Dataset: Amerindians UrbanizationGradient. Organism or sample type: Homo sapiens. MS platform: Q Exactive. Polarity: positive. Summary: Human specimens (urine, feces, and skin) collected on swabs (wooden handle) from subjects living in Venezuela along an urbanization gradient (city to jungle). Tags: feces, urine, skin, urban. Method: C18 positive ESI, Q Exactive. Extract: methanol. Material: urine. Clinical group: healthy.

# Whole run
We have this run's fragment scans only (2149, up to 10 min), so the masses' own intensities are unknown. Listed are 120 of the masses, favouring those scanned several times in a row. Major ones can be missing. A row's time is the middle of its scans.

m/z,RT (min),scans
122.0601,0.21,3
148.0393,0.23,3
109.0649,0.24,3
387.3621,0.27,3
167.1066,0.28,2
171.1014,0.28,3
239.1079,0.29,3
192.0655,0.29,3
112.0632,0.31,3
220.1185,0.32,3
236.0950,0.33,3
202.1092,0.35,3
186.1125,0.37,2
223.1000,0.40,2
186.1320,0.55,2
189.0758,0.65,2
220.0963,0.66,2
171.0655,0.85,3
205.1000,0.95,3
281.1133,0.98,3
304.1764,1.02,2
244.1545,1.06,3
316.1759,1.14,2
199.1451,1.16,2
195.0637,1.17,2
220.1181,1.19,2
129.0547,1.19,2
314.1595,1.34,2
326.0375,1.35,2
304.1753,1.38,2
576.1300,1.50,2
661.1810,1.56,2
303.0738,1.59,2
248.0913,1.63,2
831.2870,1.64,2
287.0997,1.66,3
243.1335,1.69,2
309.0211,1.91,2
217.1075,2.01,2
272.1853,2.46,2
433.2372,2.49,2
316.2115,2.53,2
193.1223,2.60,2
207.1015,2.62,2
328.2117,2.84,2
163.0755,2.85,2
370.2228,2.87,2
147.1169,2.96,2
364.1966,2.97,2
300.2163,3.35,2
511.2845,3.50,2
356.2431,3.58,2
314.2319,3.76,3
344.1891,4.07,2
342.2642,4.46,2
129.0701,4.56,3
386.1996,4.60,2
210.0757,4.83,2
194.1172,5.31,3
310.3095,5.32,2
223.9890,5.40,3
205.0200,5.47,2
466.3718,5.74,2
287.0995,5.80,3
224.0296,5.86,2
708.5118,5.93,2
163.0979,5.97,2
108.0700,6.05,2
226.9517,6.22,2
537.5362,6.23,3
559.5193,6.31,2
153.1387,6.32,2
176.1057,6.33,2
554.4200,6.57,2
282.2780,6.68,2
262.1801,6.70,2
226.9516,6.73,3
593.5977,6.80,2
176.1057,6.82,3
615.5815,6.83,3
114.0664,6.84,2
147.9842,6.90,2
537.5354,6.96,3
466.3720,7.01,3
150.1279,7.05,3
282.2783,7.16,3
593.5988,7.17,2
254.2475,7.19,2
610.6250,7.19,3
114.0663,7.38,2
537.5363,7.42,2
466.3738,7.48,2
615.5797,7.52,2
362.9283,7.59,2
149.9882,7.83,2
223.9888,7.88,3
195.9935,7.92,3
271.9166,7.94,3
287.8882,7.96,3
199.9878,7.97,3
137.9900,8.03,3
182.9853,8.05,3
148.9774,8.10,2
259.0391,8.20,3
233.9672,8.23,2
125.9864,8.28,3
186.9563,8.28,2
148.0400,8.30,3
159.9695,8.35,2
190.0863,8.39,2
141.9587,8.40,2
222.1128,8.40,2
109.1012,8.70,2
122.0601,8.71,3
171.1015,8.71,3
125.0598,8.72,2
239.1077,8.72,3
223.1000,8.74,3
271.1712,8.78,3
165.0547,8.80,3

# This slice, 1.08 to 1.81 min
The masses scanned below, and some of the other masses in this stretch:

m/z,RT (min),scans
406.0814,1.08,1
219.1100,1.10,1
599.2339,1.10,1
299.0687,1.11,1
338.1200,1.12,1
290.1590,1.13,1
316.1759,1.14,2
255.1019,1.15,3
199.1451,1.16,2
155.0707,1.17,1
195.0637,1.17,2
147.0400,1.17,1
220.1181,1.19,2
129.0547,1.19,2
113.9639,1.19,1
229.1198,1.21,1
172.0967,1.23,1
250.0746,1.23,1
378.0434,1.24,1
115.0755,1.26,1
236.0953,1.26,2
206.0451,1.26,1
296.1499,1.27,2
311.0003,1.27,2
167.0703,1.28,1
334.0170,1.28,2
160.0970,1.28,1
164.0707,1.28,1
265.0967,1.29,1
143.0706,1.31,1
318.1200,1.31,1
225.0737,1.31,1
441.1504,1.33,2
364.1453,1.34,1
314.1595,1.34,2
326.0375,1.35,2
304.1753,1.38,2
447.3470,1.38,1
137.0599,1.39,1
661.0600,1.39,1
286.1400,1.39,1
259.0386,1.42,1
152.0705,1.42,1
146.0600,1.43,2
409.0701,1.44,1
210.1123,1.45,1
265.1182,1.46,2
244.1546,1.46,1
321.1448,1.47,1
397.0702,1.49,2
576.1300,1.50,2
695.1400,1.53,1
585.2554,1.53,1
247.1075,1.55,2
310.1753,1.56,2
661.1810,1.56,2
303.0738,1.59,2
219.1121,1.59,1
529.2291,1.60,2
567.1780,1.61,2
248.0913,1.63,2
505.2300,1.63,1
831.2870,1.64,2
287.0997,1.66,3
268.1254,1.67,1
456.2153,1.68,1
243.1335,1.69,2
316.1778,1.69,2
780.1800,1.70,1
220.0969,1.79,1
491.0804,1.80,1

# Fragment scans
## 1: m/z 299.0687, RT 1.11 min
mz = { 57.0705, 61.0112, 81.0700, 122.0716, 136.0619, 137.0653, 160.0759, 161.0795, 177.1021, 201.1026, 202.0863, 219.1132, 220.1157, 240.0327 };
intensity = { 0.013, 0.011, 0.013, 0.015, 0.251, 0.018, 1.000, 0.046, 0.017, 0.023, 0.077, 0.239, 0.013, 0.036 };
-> [M+H]+ of C12H14N2O5S; best candidate, uncertain: CC(=O)NCCc1c[nH]c2ccc(OS(=O)(=O)O)cc12.
Possible structures for C12H14N2O5S [M+H]+ (probability): CC(=O)NCCc1c[nH]c2ccc(OS(=O)(=O)O)cc12, p=57%; other, p=43%
Peak formulas, by exact mass: 160.0759 C10H10NO+ (C2H5NO4S lost); 202.0863 C12H12NO2+ (H3NO3S lost); 219.1132 C12H15N2O2+ (SO3 lost)

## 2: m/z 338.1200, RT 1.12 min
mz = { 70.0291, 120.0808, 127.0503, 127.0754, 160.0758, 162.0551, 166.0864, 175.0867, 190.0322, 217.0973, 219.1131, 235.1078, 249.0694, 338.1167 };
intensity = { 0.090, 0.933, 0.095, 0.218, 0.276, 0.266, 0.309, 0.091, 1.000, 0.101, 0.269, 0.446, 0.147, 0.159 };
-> Low-mass fragments fit 127.0503 C5H7N2O2+, 120.0808 C8H10N+, 70.0291 C3H4NO+.

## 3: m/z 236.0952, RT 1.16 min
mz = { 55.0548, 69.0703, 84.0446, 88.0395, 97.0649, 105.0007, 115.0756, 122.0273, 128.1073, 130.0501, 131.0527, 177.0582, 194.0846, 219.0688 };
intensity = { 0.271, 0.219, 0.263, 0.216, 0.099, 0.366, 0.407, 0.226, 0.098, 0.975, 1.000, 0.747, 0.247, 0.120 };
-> Likely formula C9H17NO4S ([M+H]+, ion C9H18NO4S+).
Possible structures for C9H17NO4S [M+H]+ (probability): 2-acetamido-3-(4-hydroxybutan-2-ylsulfanyl)propanoic acid, CC(=O)NC(CSC(C)CCO)C(=O)O, p=12%; CC(=O)NC(CSCC(C)CO)C(=O)O, p=5%; other, p=83%
Peak formulas, by exact mass: 55.0548 C4H7+ (C5H11NO4S lost); 69.0703 C5H9+ (C4H9NO4S lost); 84.0446 C4H6NO+ (C5H12O3S lost); 88.0395 C3H6NO2+ (C6H12O2S lost); 97.0649 C6H9O+ (C3H9NO3S lost); 105.0007 C3H5O2S+ (C6H13NO2 lost); 115.0756 C6H11O2+ (C3H7NO2S lost); 122.0273 C3H8NO2S+ (C6H10O2 lost); 128.1073 C7H14NO+ (C2H4O3S lost); 130.0501 C5H8NO3+ (C4H10OS lost); 131.0527 C6H11OS+ (C3H7NO3 lost); 177.0582 C7H13O3S+ (C2H5NO lost); 194.0846 C7H16NO3S+ (C2H2O lost); 219.0688 C9H15O4S+ (NH3 lost)

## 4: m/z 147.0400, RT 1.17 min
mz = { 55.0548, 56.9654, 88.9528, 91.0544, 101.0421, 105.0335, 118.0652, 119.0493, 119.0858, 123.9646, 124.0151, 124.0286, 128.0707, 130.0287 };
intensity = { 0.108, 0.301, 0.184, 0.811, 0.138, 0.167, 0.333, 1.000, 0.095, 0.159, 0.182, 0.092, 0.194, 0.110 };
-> Low-mass fragments fit 91.0544 C7H7+.

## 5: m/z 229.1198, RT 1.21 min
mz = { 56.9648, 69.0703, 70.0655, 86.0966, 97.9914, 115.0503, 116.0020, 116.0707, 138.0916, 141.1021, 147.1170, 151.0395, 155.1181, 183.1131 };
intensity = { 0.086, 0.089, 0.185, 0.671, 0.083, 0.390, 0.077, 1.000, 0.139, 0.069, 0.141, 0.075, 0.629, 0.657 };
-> Likely formula C10H16N2O4 ([M+H]+, ion C10H17N2O4+).
Peak formulas, by exact mass: 69.0703 C5H9+ (C5H8N2O4 lost); 70.0655 C4H8N+ (C6H9NO4 lost); 86.0966 C5H12N+ (C5H5NO4 lost); 115.0503 C4H7N2O2+ (C6H10O2 lost); 116.0707 C5H10NO2+ (C5H7NO2 lost); 138.0916 C8H12NO+ (C2H5NO3 lost); 141.1021 C7H13N2O+ (C3H4O3 lost); 151.0395 C8H7O3+; 155.1181 C8H15N2O+ (C2H2O3 lost); 183.1131 C9H15N2O2+ (CH2O2 lost)

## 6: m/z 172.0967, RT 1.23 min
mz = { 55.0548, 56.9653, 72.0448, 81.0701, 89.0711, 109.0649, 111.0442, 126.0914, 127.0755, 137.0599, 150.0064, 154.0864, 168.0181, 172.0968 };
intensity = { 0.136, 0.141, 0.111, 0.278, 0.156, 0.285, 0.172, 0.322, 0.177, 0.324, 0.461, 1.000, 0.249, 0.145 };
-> Composition C8H14NO3+; not identified further.
Peak formulas, by exact mass: 55.0548 C4H7+ (C4H7NO3 lost); 72.0448 C3H6NO+ (C5H8O2 lost); 81.0701 C6H9+ (C2H5NO3 lost); 109.0649 C7H9O+ (CH5NO2 lost); 111.0442 C6H7O2+ (C2H7NO lost); 126.0914 C7H12NO+ (CH2O2 lost); 127.0755 C7H11O2+ (CH3NO lost); 137.0599 C8H9O2+ (H2O + NH3 lost); 154.0864 C8H12NO2+ (H2O lost); 172.0968 C8H14NO3+ precursor

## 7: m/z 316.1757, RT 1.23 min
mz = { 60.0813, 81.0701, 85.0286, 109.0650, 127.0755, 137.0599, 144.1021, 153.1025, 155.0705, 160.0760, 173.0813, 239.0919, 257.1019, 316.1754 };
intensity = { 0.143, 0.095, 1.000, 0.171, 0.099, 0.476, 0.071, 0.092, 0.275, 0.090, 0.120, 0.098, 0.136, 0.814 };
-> CAR 8:2;O2, C15H25NO6, [M+H]+; acylcarnitine by its class-specific fragments.
Peak formulas, by exact mass: 60.0813 C3H10N+; 81.0701 C6H9+; 85.0286 C4H5O2+; 109.0650 C7H9O+; 127.0755 C7H11O2+ (C8H15NO4 lost); 137.0599 C8H9O2+ (C7H17NO4 lost); 144.1021 C7H14NO2+ (C8H12O4 lost); 155.0705 C8H11O3+ (C7H15NO3 lost); 160.0760 C10H10NO+; 173.0813 C8H13O4+ (C7H13NO2 lost); 239.0919 C12H15O5+; 257.1019 C12H17O6+ (C3H9N lost); 316.1754 C15H26NO6+ precursor

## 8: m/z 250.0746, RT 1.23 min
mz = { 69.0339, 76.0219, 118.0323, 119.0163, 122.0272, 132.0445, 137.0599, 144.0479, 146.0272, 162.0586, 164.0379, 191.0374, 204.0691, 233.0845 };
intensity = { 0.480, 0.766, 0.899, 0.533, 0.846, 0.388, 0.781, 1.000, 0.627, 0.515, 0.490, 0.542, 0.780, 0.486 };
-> Likely formula C9H15NO5S ([M+H]+, ion C9H16NO5S+).
Possible structures for C9H15NO5S [M+H]+ (probability): 3-[(2R)-2-acetamido-2-carboxyethyl]sulfanylbutanoic acid, CC(=O)NC(CSC(C)CC(=O)O)C(=O)O, p=35%; CC(=O)NC(CSCC(C)C(=O)O)C(=O)O, p=11%; other, p=54%
Peak formulas, by exact mass: 69.0339 C4H5O+ (C5H11NO4S lost); 76.0219 C2H6NS+ (C7H10O5 lost); 118.0323 C4H8NOS+ (C5H8O4 lost); 119.0163 C4H7O2S+ (C5H9NO3 lost); 122.0272 C3H8NO2S+ (C6H8O3 lost); 132.0445 C8H6NO+; 137.0599 C8H9O2+; 144.0479 C6H10NOS+ (C3H6O4 lost); 146.0272 C5H8NO2S+ (C4H8O3 lost); 162.0586 C6H12NO2S+ (C3H4O3 lost); 164.0379 C5H10NO3S+ (C4H6O2 lost); 191.0374 C7H11O4S+ (C2H5NO lost); 204.0691 C8H14NO3S+ (CH2O2 lost)

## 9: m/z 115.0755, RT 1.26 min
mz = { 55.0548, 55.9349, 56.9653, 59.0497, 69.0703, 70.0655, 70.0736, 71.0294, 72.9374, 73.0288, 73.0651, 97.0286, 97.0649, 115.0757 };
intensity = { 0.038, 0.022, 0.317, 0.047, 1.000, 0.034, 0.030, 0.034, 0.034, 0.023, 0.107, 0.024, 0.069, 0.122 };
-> Likely formula C6H10O2 ([M+H]+, ion C6H11O2+). Class: Lactones.
Peak formulas, by exact mass: 59.0497 C3H7O+ (C3H4O lost); 69.0703 C5H9+ (CH2O2 lost); 73.0651 C4H9O+ (C2H2O lost); 97.0649 C6H9O+ (H2O lost); 115.0757 C6H11O2+ precursor

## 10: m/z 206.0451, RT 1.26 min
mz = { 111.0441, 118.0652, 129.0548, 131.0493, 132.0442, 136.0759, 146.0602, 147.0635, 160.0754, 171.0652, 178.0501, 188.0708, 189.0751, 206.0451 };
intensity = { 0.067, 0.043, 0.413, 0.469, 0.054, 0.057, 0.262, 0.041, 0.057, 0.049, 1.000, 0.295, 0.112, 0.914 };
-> Composition C10H8NO4+; not identified further.
Peak formulas, by exact mass: 118.0652 C8H8N+ (C2O4 lost); 131.0493 C9H7O+ (CHNO3 lost); 132.0442 C8H6NO+ (C2H2O3 lost); 178.0501 C9H8NO3+ (CO lost); 206.0451 C10H8NO4+ precursor

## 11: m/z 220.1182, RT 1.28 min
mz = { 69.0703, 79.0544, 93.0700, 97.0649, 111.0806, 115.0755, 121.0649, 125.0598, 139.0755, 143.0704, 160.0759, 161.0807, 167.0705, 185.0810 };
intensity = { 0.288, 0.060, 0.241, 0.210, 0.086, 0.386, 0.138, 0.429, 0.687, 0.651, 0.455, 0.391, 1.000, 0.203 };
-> Likely formula C9H14O5 ([M+NH4]+, ion C9H18NO5+).
Peak formulas, by exact mass: 69.0703 C5H9+ (C4H9NO5 lost); 79.0544 C6H7+; 93.0700 C7H9+; 97.0649 C6H9O+ (C3H9NO4 lost); 111.0806 C7H11O+ (C2H7NO4 lost); 115.0755 C6H11O2+ (C3H7NO3 lost); 121.0649 C8H9O+; 125.0598 C7H9O2+; 139.0755 C8H11O2+; 143.0704 C7H11O3+ (C2H7NO2 lost); 161.0807 C7H13O4+ (C2H5NO lost); 167.0705 C9H11O3+ (2 H2O + NH3 lost); 185.0810 C9H13O4+ (H2O + NH3 lost)

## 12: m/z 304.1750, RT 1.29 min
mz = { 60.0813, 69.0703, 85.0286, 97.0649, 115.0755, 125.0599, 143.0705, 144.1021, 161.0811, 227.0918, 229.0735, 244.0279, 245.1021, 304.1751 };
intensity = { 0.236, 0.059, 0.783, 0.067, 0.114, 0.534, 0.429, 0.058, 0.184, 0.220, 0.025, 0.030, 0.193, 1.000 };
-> Fragments are those of a acylcarnitine. Mass fits CAR 7:1;O2, C14H25NO6, as [M+H]+. Only the carbons, unsaturation and extra oxygens of the chain are known.
Peak formulas, by exact mass: 60.0813 C3H10N+; 69.0703 C5H9+; 85.0286 C4H5O2+; 97.0649 C6H9O+; 115.0755 C6H11O2+ (C8H15NO4 lost); 125.0599 C7H9O2+ (C7H17NO4 lost); 143.0705 C7H11O3+ (C7H15NO3 lost); 144.1021 C7H14NO2+ (C7H12O4 lost); 161.0811 C7H13O4+ (C7H13NO2 lost); 227.0918 C11H15O5+; 245.1021 C11H17O6+ (C3H9N lost); 304.1751 C14H26NO6+ precursor

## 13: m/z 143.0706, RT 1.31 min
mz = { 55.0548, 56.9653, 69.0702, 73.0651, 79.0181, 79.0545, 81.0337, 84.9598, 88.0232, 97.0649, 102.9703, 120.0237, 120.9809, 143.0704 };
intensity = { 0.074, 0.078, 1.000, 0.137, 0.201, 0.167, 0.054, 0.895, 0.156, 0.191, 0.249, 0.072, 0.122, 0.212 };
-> Composition C7H11O3+; not identified further.
Possible structures for C7H12O4 [M+H-H2O]+ (probability): pimelic acid, O=C(O)CCCCCC(=O)O, p=17%; other, p=83%
Peak formulas, by exact mass: 55.0548 C4H7+ (C3H4O3 lost); 69.0702 C5H9+ (C2H2O3 lost); 73.0651 C4H9O+ (C3H2O2 lost); 79.0181 C5H3O+; 79.0545 C6H7+ (CH2O2 + H2O lost); 81.0337 C5H5O+ (C2H6O2 lost); 97.0649 C6H9O+ (CH2O2 lost); 143.0704 C7H11O3+ precursor

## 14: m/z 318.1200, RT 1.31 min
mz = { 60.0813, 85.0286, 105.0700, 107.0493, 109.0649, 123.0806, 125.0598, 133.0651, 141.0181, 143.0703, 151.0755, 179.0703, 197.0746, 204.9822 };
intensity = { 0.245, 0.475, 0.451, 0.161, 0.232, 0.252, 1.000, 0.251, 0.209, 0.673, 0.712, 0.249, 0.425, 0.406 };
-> Low-mass fragments fit 105.0700 C8H9+, 85.0286 C4H5O2+, 60.0813 C3H10N+.

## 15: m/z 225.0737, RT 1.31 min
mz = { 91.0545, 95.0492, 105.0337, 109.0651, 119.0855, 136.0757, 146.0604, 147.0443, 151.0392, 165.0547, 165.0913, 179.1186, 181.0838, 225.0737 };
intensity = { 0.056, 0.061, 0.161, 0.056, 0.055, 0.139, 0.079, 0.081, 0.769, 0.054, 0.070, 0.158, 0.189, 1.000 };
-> Composition C9H14NaO5+; not identified further. This ion alone may not settle the call.
Peak formulas, by exact mass: 91.0545 C7H7+; 95.0492 C6H7O+ (C3H7NaO4 lost); 105.0337 C7H5O+; 109.0651 C7H9O+ (C2H5NaO4 lost); 147.0443 C9H7O2+; 151.0392 C8H7O3+; 165.0547 C9H9O3+; 181.0838 C8H14NaO3+ (CO2 lost); 225.0737 C9H14NaO5+ precursor

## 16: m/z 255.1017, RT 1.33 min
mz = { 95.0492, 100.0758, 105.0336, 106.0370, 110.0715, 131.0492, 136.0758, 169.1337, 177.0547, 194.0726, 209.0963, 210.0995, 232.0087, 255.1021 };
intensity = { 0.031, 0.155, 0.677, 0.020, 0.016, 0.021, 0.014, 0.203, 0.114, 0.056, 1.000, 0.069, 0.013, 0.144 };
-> Neutral formula C16H14O3 ([M+H]+); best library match Ketoprofen, SMILES c1ccc(C(=O)c2cccc(C(C)C(=O)O)c2)cc1.
Peak formulas, by exact mass: 105.0336 C7H5O+ benzoyl; 131.0492 C9H7O+ (C7H8O2 lost); 177.0547 C10H9O3+ (C6H6 lost); 209.0963 C15H13O+ (CH2O2 lost); 255.1021 C16H15O3+ precursor

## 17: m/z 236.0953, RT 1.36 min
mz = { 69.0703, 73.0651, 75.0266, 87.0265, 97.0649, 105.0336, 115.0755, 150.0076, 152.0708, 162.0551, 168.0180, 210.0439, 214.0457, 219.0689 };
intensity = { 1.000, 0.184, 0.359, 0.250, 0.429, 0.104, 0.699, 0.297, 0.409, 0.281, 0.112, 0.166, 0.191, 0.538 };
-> Likely formula C9H17NO4S ([M+H]+, ion C9H18NO4S+).
Possible structures for C9H17NO4S [M+H]+ (probability): 6-(2-amino-2-carboxyethyl)sulfanylhexanoic acid, NC(CSCCCCCC(=O)O)C(=O)O, p=38%; other, p=62%
Peak formulas, by exact mass: 69.0703 C5H9+ (C4H9NO4S lost); 73.0651 C4H9O+ (C5H9NO3S lost); 75.0266 C3H7S+ (C6H11NO4 lost); 87.0265 C4H7S+ (C5H11NO4 lost); 97.0649 C6H9O+ (C3H9NO3S lost); 105.0336 C7H5O+; 115.0755 C6H11O2+ (C3H7NO2S lost); 152.0708 C8H10NO2+; 219.0689 C9H15O4S+ (NH3 lost)

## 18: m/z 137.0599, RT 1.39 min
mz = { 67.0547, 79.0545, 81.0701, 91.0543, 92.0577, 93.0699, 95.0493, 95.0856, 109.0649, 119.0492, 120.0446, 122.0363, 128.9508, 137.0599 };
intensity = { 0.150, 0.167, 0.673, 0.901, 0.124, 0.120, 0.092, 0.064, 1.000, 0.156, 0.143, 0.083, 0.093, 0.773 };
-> Composition C8H9O2+; not identified further.
Peak formulas, by exact mass: 67.0547 C5H7+ (C3H2O2 lost); 79.0545 C6H7+ (C2H2O2 lost); 81.0701 C6H9+ (C2O2 lost); 91.0543 C7H7+ (CH2O2 lost); 93.0699 C7H9+ (CO2 lost); 95.0493 C6H7O+ (C2H2O lost); 109.0649 C7H9O+ (CO lost); 119.0492 C8H7O+ (H2O lost); 137.0599 C8H9O2+ precursor

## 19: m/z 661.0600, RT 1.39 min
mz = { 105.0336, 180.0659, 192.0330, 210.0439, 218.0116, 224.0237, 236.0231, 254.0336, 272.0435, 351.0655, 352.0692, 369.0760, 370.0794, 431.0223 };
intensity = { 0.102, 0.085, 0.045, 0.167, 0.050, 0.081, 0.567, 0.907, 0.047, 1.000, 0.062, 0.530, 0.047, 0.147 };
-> Formula candidates: C27H21N2O16S+ 0.12.

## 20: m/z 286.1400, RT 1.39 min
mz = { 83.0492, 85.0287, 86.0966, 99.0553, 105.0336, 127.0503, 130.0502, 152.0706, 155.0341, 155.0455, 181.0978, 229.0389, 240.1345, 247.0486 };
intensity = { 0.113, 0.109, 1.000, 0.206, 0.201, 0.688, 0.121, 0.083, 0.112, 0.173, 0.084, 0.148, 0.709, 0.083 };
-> Composition C12H20N3O5+; not identified further.
Peak formulas, by exact mass: 83.0492 C5H7O+; 85.0287 C4H5O2+; 86.0966 C5H12N+; 99.0553 C4H7N2O+ (C8H13NO4 lost); 105.0336 C7H5O+ (C5H15N3O4 lost); 127.0503 C5H7N2O2+ (C7H13NO3 lost); 130.0502 C5H8NO3+ (C7H12N2O2 lost); 152.0706 C8H10NO2+ (C4H10N2O3 lost); 155.0341 C7H7O4+ (C5H13N3O lost); 155.0455 C6H7N2O3+ (C6H13NO2 lost); 181.0978 C9H13N2O2+ (C3H7NO3 lost); 240.1345 C11H18N3O3+ (CH2O2 lost)

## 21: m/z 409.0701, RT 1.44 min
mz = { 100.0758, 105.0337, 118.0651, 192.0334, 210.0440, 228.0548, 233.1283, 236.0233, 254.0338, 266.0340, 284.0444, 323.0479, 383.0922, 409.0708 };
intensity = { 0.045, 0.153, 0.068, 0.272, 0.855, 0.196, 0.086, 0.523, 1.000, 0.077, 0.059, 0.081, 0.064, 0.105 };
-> Formula candidates: C17H17N2O8S+ 0.40. Low-mass fragments fit 118.0651 C8H8N+.

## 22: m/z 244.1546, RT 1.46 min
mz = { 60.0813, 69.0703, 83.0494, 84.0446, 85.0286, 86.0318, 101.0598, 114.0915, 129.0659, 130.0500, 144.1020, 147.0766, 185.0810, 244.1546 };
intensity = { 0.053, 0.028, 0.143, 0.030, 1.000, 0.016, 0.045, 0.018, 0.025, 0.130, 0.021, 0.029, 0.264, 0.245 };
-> Composition C12H22NO4+; not identified further.
Peak formulas, by exact mass: 60.0813 C3H10N+ (C9H12O4 lost); 83.0494 C5H7O+ (C7H15NO3 lost); 85.0286 C4H5O2+ (C8H17NO2 lost); 101.0598 C5H9O2+ (C7H13NO2 lost); 130.0500 C5H8NO3+ (C7H14O lost); 185.0810 C9H13O4+ (C3H9N lost); 244.1546 C12H22NO4+ precursor

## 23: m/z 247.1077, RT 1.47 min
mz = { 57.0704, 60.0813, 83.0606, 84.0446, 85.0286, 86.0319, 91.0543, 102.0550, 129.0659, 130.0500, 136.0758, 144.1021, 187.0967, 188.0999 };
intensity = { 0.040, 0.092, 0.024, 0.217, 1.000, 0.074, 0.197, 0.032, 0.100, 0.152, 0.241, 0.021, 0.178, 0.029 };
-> Composition C13H15N2O3+; not identified further. Class: Carboxylic acids and derivatives.
Peak formulas, by exact mass: 60.0813 C3H10N+ (C10H5NO3 lost); 84.0446 C4H6NO+ (C9H9NO2 lost); 85.0286 C4H5O2+ (C9H10N2O lost); 91.0543 C7H7+ (C6H8N2O3 lost); 129.0659 C5H9N2O2+ (C8H6O lost); 130.0500 C5H8NO3+ (C8H7N lost); 136.0758 C8H10NO+ (C5H5NO2 lost)

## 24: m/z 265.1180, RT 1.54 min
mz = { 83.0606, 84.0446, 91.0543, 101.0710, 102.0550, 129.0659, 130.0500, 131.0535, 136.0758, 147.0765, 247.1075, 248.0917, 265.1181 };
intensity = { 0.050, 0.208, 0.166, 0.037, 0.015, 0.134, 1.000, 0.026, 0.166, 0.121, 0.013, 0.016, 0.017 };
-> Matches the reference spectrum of Phenylacetylglutamine. Formula C13H16N2O4, ion [M+H]+, structure NC(=O)CCC(NC(=O)Cc1ccccc1)C(=O)O.
Peak formulas, by exact mass: 83.0606 C4H7N2+ (C9H10O4 lost); 84.0446 C4H6NO+ (C9H11NO3 lost); 91.0543 C7H7+ benzyl/tropylium; 101.0710 C4H9N2O+ (C9H8O3 lost); 102.0550 C4H8NO2+ (C9H9NO2 lost); 129.0659 C5H9N2O2+ (C8H8O2 lost); 130.0500 C5H8NO3+ (C8H9NO lost); 136.0758 C8H10NO+ (C5H7NO3 lost); 147.0765 C5H11N2O3+ (C8H6O lost); 247.1075 C13H15N2O3+ (H2O lost); 248.0917 C13H14NO4+ (NH3 lost); 265.1181 C13H17N2O4+ precursor

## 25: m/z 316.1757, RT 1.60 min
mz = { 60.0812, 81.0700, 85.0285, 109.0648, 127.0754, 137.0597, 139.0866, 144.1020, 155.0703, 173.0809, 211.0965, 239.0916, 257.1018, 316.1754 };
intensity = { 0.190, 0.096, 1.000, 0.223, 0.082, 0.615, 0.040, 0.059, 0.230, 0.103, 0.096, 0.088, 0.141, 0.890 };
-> Fragments are those of a acylcarnitine. Mass fits CAR 8:2;O2, C15H25NO6, as [M+H]+. Only the carbons, unsaturation and extra oxygens of the chain are known.
Peak formulas, by exact mass: 60.0812 C3H10N+; 81.0700 C6H9+; 85.0285 C4H5O2+; 109.0648 C7H9O+; 127.0754 C7H11O2+ (C8H15NO4 lost); 137.0597 C8H9O2+ (C7H17NO4 lost); 144.1020 C7H14NO2+ (C8H12O4 lost); 155.0703 C8H11O3+ (C7H15NO3 lost); 173.0809 C8H13O4+ (C7H13NO2 lost); 211.0965 C11H15O4+ (C4H11NO2 lost); 239.0916 C12H15O5+; 257.1018 C12H17O6+ (C3H9N lost); 316.1754 C15H26NO6+ precursor

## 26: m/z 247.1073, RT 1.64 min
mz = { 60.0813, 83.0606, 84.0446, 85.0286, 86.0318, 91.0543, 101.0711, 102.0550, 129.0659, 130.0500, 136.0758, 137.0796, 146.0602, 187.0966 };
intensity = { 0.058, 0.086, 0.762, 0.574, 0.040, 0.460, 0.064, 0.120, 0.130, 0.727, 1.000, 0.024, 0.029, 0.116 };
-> C13H16N2O4, seen as [M+H-H2O]+; assigned to Phenylacetylglutamine, NC(=O)CCC(NC(=O)Cc1ccccc1)C(=O)O. Class: Carboxylic acids and derivatives.
Possible structures (probability): Phenylacetylglutamine, NC(=O)CCC(NC(=O)Cc1ccccc1)C(=O)O as [M+H-H2O]+, p=90%; Antineoplaston A10, O=C1CCC(NC(=O)Cc2ccccc2)C(=O)N1 as [M+H]+, p=7%; other, p=3%
Peak formulas, by exact mass: 60.0813 C3H10N+ (C10H5NO3 lost); 83.0606 C4H7N2+ (C9H8O3 lost); 84.0446 C4H6NO+ (C9H9NO2 lost); 85.0286 C4H5O2+ (C9H10N2O lost); 91.0543 C7H7+ benzyl/tropylium; 101.0711 C4H9N2O+ (C9H6O2 lost); 102.0550 C4H8NO2+ (C9H7NO lost); 129.0659 C5H9N2O2+ (C8H6O lost); 130.0500 C5H8NO3+ (C8H7N lost); 136.0758 C8H10NO+ (C5H5NO2 lost)

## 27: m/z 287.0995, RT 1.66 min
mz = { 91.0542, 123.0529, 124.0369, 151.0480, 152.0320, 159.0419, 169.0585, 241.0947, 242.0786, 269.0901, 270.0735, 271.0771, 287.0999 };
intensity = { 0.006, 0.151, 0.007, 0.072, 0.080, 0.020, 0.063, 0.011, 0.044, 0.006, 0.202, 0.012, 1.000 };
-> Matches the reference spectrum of Phenylacetylglutamine. Formula C13H16N2O4, ion [M+Na]+, structure N(C(=O)Cc1ccccc1)C(CCC(N)=O)C(=O)O.
Peak formulas, by exact mass: 123.0529 C4H8N2NaO+ (C9H8O3 lost); 151.0480 C5H8N2NaO2+ (C8H8O2 lost); 152.0320 C5H7NNaO3+ (C8H9NO lost); 169.0585 C5H10N2NaO3+ (C8H6O lost); 270.0735 C13H13NNaO4+ (NH3 lost); 287.0999 C13H16N2NaO4+ precursor

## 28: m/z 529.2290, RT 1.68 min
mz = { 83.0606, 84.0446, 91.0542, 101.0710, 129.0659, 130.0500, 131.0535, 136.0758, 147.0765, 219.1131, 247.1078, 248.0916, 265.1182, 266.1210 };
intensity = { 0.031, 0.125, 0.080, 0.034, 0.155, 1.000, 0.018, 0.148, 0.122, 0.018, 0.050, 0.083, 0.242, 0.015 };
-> Elutes with scan 27, and together they fit one molecule, C13H16N2O4, as [M+Na]+ there and [2M+H]+ here. So this ion is probably C26H33N4O8+.
Peak formulas, by exact mass: 84.0446 C4H6NO+; 91.0542 C7H7+; 129.0659 C5H9N2O2+; 130.0500 C5H8NO3+; 136.0758 C8H10NO+; 147.0765 C5H11N2O3+; 247.1078 C13H15N2O3+; 248.0916 C13H14NO4+; 265.1182 C13H17N2O4+

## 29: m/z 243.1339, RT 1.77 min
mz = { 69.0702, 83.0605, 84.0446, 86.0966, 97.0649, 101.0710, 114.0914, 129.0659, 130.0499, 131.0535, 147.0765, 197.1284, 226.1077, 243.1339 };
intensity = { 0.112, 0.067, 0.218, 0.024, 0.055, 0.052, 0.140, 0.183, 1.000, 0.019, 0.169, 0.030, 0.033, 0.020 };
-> Likely formula C11H18N2O4 ([M+H]+, ion C11H19N2O4+).
Peak formulas, by exact mass: 69.0702 C5H9+ (C6H10N2O4 lost); 83.0605 C4H7N2+ (C7H12O4 lost); 84.0446 C4H6NO+ (C7H13NO3 lost); 97.0649 C6H9O+ (C5H10N2O3 lost); 101.0710 C4H9N2O+ (C7H10O3 lost); 114.0914 C6H12NO+ (C5H7NO3 lost); 129.0659 C5H9N2O2+ (C6H10O2 lost); 130.0499 C5H8NO3+ (C6H11NO lost); 147.0765 C5H11N2O3+ (C6H8O lost); 243.1339 C11H19N2O4+ precursor

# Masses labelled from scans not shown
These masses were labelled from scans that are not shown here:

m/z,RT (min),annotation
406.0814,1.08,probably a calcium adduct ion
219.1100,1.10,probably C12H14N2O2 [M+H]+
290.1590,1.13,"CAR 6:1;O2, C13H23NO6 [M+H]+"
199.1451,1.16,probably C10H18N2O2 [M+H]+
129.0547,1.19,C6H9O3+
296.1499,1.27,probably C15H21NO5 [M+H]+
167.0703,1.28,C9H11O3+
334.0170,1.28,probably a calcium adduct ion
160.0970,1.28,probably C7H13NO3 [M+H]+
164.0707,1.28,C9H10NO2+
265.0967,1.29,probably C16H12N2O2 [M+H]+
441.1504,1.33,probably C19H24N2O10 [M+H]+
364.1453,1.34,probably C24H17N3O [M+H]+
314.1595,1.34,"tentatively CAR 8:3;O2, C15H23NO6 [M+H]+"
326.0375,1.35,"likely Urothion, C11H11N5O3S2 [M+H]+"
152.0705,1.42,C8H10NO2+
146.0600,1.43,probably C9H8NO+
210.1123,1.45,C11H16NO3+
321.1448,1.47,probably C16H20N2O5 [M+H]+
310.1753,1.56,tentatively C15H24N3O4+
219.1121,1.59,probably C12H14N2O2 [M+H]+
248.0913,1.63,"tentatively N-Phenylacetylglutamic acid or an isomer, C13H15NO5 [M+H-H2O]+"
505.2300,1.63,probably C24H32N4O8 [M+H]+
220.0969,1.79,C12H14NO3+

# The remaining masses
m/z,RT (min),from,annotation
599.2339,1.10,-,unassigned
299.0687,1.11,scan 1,"tentatively CC(=O)NCCc1c[nH]c2ccc(OS(=O)(=O)O)cc12, C12H14N2O5S [M+H]+"
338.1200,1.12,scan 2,unassigned
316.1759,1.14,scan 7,"CAR 8:2;O2, C15H25NO6 [M+H]+"
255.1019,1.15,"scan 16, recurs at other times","putatively Ketoprofen, C16H14O3 [M+H]+ (perhaps background, or a peak's tail)"
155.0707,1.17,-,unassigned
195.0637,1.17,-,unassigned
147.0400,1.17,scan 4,unassigned
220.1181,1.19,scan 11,probably C9H14O5 [M+NH4]+
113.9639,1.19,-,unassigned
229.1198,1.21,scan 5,probably C10H16N2O4 [M+H]+
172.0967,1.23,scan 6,C8H14NO3+
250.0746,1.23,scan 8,probably C9H15NO5S [M+H]+
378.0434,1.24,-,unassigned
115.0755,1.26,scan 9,probably C6H10O2 [M+H]+
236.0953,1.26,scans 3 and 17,probably C9H17NO4S [M+H]+
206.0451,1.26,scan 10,C10H8NO4+
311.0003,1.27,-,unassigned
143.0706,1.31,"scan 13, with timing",probably [M+H-NH3]+ of the molecule that gives 160.0970 (C7H13NO3)
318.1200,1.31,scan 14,unassigned
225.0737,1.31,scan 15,probably C9H14NaO5+
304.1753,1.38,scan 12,"CAR 7:1;O2, C14H25NO6 [M+H]+"
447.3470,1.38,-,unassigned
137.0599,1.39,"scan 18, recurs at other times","C8H9O2+ (perhaps background, or a peak's tail)"
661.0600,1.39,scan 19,unassigned
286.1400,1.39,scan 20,C12H20N3O5+
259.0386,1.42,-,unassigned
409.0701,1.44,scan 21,unassigned
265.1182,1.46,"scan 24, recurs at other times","putatively Phenylacetylglutamine, C13H16N2O4 [M+H]+ (perhaps background, or a peak's tail)"
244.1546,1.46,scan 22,C12H22NO4+
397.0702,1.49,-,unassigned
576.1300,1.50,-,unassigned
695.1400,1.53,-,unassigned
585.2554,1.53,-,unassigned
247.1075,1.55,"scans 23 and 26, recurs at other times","Phenylacetylglutamine, C13H16N2O4 [M+H-H2O]+ (perhaps background, or a peak's tail)"
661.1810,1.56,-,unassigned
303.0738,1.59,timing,probably [M+K]+ of the molecule that gives 287.0997 (putatively Phenylacetylglutamine)
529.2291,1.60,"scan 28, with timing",probably [2M+H]+ of the molecule that gives 287.0997 (putatively Phenylacetylglutamine)
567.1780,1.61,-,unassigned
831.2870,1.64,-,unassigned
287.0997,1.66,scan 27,"putatively Phenylacetylglutamine, C13H16N2O4 [M+Na]+"
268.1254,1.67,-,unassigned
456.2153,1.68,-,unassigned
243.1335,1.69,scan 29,probably C11H18N2O4 [M+H]+
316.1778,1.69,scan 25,"CAR 8:2;O2, C15H25NO6 [M+H]+"
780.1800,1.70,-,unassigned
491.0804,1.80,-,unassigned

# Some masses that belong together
- At 1.28 min, 2 masses probably come from one molecule, C7H13NO3: 160.0970 [M+H]+ and 143.0706 [M+H-NH3]+.
- At 1.66 min, 3 masses probably come from one molecule, putatively Phenylacetylglutamine (C13H16N2O4): 287.0997 [M+Na]+, 303.0738 [M+K]+ and 529.2291 [2M+H]+.